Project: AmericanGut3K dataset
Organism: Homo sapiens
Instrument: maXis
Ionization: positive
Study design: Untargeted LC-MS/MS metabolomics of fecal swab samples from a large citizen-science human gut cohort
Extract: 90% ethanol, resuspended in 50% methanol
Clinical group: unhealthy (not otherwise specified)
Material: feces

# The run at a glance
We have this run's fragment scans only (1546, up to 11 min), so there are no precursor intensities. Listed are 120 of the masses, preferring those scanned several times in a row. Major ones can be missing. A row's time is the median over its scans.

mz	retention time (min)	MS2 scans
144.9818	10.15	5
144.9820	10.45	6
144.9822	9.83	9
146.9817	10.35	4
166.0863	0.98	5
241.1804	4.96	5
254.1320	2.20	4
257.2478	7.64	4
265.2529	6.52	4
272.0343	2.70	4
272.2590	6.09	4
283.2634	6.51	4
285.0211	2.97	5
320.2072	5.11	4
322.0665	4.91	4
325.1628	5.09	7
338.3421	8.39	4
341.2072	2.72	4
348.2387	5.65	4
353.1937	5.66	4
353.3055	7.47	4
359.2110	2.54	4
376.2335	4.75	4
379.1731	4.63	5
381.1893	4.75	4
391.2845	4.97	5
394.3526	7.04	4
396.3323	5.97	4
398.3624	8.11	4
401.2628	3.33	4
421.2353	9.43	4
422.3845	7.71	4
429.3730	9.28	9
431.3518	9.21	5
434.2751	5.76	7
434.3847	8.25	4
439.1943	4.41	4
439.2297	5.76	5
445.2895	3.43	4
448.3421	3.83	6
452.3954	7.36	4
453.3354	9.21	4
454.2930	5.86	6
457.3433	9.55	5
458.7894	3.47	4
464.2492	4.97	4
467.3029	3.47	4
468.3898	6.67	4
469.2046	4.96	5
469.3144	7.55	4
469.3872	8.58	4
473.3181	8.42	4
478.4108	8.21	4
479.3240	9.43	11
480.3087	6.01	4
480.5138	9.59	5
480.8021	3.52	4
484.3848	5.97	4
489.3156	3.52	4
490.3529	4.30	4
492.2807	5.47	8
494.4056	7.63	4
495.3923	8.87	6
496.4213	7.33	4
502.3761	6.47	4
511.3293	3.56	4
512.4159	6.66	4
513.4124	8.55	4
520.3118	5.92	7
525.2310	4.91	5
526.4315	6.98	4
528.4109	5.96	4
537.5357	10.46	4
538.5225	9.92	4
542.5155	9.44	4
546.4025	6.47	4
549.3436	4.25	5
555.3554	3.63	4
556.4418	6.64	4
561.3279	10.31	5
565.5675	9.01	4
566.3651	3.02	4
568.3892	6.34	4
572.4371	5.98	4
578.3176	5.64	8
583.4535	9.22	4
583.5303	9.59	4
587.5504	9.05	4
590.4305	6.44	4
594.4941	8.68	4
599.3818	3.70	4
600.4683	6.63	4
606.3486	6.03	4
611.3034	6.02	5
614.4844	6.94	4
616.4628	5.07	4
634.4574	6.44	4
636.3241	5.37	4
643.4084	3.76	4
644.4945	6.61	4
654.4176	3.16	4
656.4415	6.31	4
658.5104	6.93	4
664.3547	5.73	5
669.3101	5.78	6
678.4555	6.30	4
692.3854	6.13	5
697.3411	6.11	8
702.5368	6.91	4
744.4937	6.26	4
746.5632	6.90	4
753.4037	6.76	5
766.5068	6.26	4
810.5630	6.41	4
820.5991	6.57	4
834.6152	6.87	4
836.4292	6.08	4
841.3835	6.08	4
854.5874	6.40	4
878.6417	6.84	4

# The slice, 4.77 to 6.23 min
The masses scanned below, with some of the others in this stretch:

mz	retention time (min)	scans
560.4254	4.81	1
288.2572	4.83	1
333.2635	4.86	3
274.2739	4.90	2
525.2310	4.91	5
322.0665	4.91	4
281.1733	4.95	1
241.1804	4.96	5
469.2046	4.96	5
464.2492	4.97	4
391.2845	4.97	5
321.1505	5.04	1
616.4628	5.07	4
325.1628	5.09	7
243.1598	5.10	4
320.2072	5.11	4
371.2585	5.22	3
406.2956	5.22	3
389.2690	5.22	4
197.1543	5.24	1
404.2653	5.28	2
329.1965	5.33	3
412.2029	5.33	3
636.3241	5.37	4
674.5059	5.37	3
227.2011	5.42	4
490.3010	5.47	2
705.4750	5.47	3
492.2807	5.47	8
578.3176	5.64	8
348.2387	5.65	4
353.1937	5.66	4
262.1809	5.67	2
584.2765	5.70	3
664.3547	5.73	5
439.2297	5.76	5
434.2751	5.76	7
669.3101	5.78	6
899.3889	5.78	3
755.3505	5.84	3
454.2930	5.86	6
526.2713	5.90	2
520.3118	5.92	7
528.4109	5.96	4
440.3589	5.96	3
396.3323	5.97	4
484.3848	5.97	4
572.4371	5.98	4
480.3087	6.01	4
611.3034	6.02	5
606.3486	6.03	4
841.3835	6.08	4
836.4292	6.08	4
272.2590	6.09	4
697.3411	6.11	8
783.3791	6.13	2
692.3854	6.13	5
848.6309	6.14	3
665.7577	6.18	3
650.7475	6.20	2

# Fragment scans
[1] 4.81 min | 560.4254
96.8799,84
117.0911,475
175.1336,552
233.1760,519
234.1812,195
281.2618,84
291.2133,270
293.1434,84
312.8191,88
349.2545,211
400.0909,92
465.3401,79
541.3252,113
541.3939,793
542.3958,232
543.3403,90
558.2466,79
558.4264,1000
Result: By mass alone: 117.0911 C6H13O2+. Formula: undetermined. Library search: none.

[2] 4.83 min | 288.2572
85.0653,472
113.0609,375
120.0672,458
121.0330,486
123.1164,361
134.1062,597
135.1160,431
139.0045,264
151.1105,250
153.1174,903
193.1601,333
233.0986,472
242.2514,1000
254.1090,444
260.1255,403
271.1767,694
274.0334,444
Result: Losses from the precursor: CH2O2 to 242.2514. By mass alone: 85.0653 C5H9O+. Formula: undetermined. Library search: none.

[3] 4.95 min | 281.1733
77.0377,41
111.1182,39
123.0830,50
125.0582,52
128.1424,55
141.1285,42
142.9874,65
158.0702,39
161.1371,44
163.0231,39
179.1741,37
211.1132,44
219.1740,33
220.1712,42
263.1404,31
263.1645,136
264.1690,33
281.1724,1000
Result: Ion formula probably C14H26NaO4+. A better scan would help confirm this.

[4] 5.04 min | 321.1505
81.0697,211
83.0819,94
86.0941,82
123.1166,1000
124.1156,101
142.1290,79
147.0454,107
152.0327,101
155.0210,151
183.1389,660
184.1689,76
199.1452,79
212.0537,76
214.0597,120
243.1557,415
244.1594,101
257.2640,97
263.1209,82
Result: By mass alone: 123.1166 C9H15+, 81.0697 C6H9+. Formula: undetermined. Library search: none.

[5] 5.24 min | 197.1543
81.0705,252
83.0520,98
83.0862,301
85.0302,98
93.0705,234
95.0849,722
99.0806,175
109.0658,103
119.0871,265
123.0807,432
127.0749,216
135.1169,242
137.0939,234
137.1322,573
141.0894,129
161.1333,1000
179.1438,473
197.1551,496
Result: Composition C12H21O2+; not identified further.
Peak assignments: 81.0705 C6H9+; 83.0862 C6H11+; 93.0705 C7H9+; 95.0849 C7H11+; 99.0806 C6H11O+ (loss of C6H10O); 123.0807 C8H11O+ (loss of C4H10O); 127.0749 C7H11O2+ (loss of C5H10); 135.1169 C10H15+ (loss of C2H6O2); 137.1322 C10H17+ (loss of C2H4O2); 179.1438 C12H19O+ (loss of H2O); 197.1551 C12H21O2+ precursor

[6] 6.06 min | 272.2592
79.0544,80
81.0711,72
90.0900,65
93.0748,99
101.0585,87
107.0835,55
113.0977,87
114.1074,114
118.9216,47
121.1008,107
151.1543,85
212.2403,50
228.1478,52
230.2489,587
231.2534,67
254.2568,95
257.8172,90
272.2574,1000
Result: Ion formula probably C16H34NO2+.

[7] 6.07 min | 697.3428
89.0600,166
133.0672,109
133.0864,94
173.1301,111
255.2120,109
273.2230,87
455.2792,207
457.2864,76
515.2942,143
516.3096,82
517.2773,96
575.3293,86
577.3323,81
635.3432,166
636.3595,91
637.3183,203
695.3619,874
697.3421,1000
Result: Ion formula probably C33H54NaO14+. A better scan would help confirm this.

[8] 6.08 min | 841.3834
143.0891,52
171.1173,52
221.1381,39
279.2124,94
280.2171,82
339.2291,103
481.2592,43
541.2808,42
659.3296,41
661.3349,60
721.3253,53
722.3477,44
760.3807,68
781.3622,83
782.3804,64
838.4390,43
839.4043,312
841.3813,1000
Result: Ion formula probably C41H54N8NaO10+. A better scan would help confirm this.
Peak assignments: 171.1173 C13H15+; 279.2124 C10H27N6O3+; 781.3622 C39H50N8NaO8+ (loss of C2H4O2); 782.3804 C40H53N7NaO8+ (loss of CHNO2); 841.3813 C41H54N8NaO10+ precursor

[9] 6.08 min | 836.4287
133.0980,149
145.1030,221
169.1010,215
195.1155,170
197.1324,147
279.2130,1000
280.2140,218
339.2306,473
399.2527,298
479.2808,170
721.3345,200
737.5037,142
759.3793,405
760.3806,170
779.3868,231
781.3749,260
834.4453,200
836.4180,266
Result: By mass alone: 169.1010 C13H13+. Formula: undetermined. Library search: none.

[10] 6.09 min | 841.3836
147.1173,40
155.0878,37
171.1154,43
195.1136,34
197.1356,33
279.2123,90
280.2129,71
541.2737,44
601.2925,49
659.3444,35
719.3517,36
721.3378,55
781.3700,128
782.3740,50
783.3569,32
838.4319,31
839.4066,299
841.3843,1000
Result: Ion formula probably C41H54N8NaO10+. A better scan would help confirm this.
Peak assignments: 147.1173 C11H15+; 171.1154 C13H15+; 279.2123 C10H27N6O3+; 781.3700 C41H49N8O8+; 841.3843 C41H54N8NaO10+ precursor

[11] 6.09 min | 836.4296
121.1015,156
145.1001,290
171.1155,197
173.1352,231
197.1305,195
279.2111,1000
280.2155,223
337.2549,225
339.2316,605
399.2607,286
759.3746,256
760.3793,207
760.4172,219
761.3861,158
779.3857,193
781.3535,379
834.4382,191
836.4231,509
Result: Ion formula probably C39H66NO18+. Another ion of the same compound would help confirm this.
Peak assignments: 121.1015 C9H13+; 145.1001 C11H13+; 171.1155 C13H15+; 279.2111 C21H27+; 339.2316 C23H31O2+; 399.2607 C21H37NO6+•; 759.3746 C37H59O16+ (loss of C2H7NO2); 761.3861 C36H59NO16+•; 836.4231 C39H66NO18+ precursor

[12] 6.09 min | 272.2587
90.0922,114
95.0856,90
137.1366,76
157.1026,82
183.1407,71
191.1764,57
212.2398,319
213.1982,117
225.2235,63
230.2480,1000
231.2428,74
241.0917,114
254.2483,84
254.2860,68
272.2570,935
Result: Composition C16H34NO2+; not identified further. A better scan would help confirm this.
Peak assignments: 90.0922 C4H12NO+; 95.0856 C7H11+; 230.2480 C14H32NO+ (loss of C2H2O); 254.2483 C16H32NO+ (loss of H2O); 272.2570 C16H34NO2+ precursor

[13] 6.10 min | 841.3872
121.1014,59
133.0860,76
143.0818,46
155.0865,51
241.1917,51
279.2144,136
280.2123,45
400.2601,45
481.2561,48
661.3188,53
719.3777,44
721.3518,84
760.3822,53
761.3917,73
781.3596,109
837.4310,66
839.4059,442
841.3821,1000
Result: Ion formula probably C41H54N8NaO10+. A better scan would help confirm this.
Peak assignments: 121.1014 C9H13+; 719.3777 C38H51N6O8+; 781.3596 C39H50N8NaO8+ (loss of C2H4O2); 841.3821 C41H54N8NaO10+ precursor

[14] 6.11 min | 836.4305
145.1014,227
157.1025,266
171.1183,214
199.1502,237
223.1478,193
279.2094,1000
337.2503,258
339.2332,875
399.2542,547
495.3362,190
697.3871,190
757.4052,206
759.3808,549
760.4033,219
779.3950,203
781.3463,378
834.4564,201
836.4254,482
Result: By mass alone: 145.1014 C11H13+. Formula: undetermined. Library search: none.

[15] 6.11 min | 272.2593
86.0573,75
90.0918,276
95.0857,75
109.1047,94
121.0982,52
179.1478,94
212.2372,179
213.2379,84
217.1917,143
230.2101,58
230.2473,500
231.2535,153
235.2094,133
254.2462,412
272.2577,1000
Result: Likely formula C16H33NO2 ([M+H]+, ion C16H34NO2+).
Peak assignments: 90.0918 C4H12NO+; 95.0857 C7H11+; 212.2372 C14H30N+ (loss of C2H4O2); 230.2101 C13H28NO2+ (loss of C3H6); 230.2473 C14H32NO+ (loss of C2H2O); 254.2462 C16H32NO+ (loss of H2O); 272.2577 C16H34NO2+ precursor

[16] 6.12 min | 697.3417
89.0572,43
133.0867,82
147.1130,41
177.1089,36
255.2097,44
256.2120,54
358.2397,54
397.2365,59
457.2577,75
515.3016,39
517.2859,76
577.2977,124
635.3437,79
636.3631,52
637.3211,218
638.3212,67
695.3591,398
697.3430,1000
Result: Ion formula probably C33H54NaO14+. A better scan would help confirm this.

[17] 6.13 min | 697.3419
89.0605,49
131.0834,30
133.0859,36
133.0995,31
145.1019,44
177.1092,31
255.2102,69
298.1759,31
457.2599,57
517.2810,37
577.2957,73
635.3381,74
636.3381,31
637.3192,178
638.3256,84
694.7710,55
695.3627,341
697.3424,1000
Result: Ion formula probably C33H54NaO14+. A better scan would help confirm this.
Peak assignments: 89.0605 C4H9O2+; 145.1019 C11H13+; 255.2102 C19H27+; 517.2810 C22H45O13+; 635.3381 C32H52NaO11+ (loss of CH2O3); 637.3192 C31H50NaO12+ (loss of C2H4O2); 697.3424 C33H54NaO14+ precursor

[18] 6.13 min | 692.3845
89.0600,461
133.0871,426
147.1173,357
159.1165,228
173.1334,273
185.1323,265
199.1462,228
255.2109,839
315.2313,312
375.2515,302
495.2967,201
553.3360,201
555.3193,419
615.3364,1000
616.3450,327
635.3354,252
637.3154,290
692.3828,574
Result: Ion formula probably C33H58NO14+.
Peak assignments: 89.0600 C4H9O2+; 147.1173 C11H15+; 159.1165 C12H15+; 185.1323 C14H17+; 255.2109 C19H27+; 315.2313 C21H31O2+; 375.2515 C23H35O4+; 553.3360 C30H49O9+; 555.3193 C32H45NO7+•; 615.3364 C31H51O12+ (loss of C2H7NO2); 616.3450 C31H52O12+•; 692.3828 C33H58NO14+ precursor

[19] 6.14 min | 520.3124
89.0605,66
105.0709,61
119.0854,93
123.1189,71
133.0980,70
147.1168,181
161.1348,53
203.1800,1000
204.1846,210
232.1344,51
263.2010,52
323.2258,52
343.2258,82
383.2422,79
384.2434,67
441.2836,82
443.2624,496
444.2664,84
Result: Ion formula probably C25H46NO10+.
Peak assignments: 89.0605 C4H9O2+; 119.0854 C9H11+; 147.1168 C11H15+; 203.1800 C15H23+; 263.2010 C17H27O2+; 343.2258 C22H31O3+; 383.2422 C21H35O6+; 441.2836 C24H41O7+ (loss of CH5NO3); 443.2624 C23H39O8+ (loss of C2H7NO2)

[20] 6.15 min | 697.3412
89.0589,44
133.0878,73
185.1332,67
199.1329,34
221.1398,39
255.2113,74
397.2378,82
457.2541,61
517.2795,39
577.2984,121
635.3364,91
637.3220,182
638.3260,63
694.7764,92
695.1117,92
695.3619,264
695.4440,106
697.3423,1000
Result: Ion formula probably C33H54NaO14+. A better scan would help confirm this.

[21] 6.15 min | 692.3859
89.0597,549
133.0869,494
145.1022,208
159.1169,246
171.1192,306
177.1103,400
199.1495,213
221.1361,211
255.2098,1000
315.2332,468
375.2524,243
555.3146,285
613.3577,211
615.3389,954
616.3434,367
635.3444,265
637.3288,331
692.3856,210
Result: Ion formula probably C33H58NO14+. A better scan would help confirm this.
Peak assignments: 89.0597 C4H9O2+; 159.1169 C12H15+; 255.2098 C19H27+; 315.2332 C21H31O2+; 375.2524 C23H35O4+; 555.3146 C29H47O10+; 613.3577 C32H53O11+ (loss of CH5NO3); 615.3389 C31H51O12+ (loss of C2H7NO2); 637.3288 C29H51NO14+•; 692.3856 C33H58NO14+ precursor

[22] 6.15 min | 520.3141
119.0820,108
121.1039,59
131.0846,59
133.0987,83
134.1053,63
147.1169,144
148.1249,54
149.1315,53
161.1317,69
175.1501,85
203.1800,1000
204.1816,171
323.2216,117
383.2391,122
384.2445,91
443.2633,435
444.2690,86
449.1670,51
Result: Ion formula probably C25H46NO10+.
Peak assignments: 131.0846 C10H11+; 147.1169 C11H15+; 149.1315 C11H17+; 161.1317 C12H17+; 203.1800 C15H23+; 323.2216 C19H31O4+; 443.2633 C23H39O8+ (loss of C2H7NO2)

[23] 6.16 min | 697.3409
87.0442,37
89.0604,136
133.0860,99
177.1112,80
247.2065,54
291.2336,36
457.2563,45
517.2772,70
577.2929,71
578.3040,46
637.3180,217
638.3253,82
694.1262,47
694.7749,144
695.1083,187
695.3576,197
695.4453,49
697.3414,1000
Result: Ion formula probably C33H54NaO14+. A better scan would help confirm this.
Peak assignments: 87.0442 C4H7O2+; 89.0604 C4H9O2+; 247.2065 C17H27O+; 457.2563 C25H38NaO6+; 517.2772 C27H42NaO8+; 637.3180 C31H50NaO12+ (loss of C2H4O2); 697.3414 C33H54NaO14+ precursor

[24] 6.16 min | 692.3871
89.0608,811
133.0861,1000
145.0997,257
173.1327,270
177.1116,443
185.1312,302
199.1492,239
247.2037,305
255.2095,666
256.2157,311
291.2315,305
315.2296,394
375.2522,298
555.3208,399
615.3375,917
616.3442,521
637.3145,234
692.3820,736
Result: Ion formula probably C33H58NO14+. A better scan would help confirm this.
Peak assignments: 173.1327 C13H17+; 185.1312 C14H17+; 247.2037 C17H27O+; 255.2095 C19H27+; 291.2315 C19H31O2+; 315.2296 C21H31O2+; 375.2522 C23H35O4+; 615.3375 C31H51O12+ (loss of C2H7NO2); 616.3442 C31H52O12+•; 692.3820 C33H58NO14+ precursor

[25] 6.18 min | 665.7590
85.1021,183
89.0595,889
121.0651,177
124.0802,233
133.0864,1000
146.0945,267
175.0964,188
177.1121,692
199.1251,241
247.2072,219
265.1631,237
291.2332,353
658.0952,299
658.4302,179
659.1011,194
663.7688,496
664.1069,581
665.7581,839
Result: By mass alone: 121.0651 C8H9O+, 89.0595 C4H9O2+. Possible markers: 89.0595 (polyethylene glycol unit). Formula: undetermined. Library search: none.

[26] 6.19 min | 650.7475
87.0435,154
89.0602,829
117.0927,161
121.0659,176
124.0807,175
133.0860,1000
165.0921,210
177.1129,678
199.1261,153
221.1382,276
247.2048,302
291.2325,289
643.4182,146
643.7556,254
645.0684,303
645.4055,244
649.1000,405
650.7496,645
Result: By mass alone: 89.0602 C4H9O2+, 87.0435 C4H7O2+. Possible markers: 89.0602 (polyethylene glycol unit). Formula: undetermined. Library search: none.

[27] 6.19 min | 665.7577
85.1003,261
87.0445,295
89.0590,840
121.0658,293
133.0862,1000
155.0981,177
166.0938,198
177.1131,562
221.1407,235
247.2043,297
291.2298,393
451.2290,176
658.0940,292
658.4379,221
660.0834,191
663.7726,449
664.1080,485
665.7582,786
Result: By mass alone: 89.0590 C4H9O2+, 87.0445 C4H7O2+, 85.1003 C6H13+. Possible markers: 89.0590 (polyethylene glycol unit). Formula: undetermined. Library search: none.

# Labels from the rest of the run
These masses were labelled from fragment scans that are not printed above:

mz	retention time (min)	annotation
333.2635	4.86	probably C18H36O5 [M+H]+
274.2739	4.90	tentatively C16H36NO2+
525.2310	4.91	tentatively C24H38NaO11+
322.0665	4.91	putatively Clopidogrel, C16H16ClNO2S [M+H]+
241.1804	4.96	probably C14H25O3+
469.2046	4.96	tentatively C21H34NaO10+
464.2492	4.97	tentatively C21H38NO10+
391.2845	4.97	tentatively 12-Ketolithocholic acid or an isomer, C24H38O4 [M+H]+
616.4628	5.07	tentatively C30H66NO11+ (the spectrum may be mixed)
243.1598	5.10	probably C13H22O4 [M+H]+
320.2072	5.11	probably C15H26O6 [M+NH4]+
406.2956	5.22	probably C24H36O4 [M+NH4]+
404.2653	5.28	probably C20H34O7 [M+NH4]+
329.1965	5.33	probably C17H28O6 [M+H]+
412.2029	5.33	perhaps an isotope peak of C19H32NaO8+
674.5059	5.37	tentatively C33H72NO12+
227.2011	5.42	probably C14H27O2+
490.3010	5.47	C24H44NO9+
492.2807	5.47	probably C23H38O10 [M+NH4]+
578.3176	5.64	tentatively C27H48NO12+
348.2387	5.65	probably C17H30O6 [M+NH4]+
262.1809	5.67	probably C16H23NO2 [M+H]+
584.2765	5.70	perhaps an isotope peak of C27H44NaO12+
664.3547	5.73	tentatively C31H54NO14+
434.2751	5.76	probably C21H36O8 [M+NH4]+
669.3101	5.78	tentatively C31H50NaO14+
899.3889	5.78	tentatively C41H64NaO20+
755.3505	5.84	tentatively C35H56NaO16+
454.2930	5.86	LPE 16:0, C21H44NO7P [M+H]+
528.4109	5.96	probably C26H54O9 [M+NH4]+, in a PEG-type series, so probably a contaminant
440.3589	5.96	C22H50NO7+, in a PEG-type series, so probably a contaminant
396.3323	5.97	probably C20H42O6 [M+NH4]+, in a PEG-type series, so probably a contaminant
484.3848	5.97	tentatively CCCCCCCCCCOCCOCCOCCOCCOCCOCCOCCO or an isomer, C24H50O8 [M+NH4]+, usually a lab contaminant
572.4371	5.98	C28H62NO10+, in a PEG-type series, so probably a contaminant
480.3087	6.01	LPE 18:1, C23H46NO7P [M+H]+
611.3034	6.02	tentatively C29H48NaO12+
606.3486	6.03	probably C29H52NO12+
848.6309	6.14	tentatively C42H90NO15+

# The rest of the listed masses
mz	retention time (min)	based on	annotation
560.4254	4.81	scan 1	unknown
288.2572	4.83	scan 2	unknown
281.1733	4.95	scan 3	tentatively C14H26NaO4+
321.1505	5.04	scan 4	unknown
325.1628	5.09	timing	probably [M+Na]+ of the molecule that gives 320.2072 (C15H26O6)
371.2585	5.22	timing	probably [M+H-H2O]+ of the molecule that gives 406.2956 (C24H36O4)
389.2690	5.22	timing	probably [M+H]+ of the molecule that gives 406.2956 (C24H36O4)
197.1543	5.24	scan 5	C12H21O2+
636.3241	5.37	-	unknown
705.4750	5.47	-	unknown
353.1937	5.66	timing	probably [M+Na]+ of the molecule that gives 348.2387 (C17H30O6)
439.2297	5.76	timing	probably [M+Na]+ of the molecule that gives 434.2751 (C21H36O8)
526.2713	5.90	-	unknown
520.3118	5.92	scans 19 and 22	tentatively C25H46NO10+
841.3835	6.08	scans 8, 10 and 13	tentatively C41H54N8NaO10+
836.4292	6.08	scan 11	tentatively C39H66NO18+
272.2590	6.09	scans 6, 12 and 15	probably C16H33NO2 [M+H]+
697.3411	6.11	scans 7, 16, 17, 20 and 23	tentatively C33H54NaO14+
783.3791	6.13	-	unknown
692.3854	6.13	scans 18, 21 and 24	tentatively C33H58NO14+
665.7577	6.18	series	probably a PEG-type polymer or detergent, in a series 44.026 Da apart in neutral mass
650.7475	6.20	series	probably a PEG-type polymer or detergent, in a series 44.026 Da apart in neutral mass

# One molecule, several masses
- At 5.11 min, 2 masses probably come from one molecule, C15H26O6: 320.2072 [M+NH4]+ and 325.1628 [M+Na]+.
- At 5.22 min, 3 masses probably come from one molecule, C24H36O4: 406.2956 [M+NH4]+, 389.2690 [M+H]+ and 371.2585 [M+H-H2O]+.
- At 5.65 min, 2 masses probably come from one molecule, C17H30O6: 348.2387 [M+NH4]+ and 353.1937 [M+Na]+.
- At 5.76 min, 2 masses probably come from one molecule, C21H36O8: 434.2751 [M+NH4]+ and 439.2297 [M+Na]+.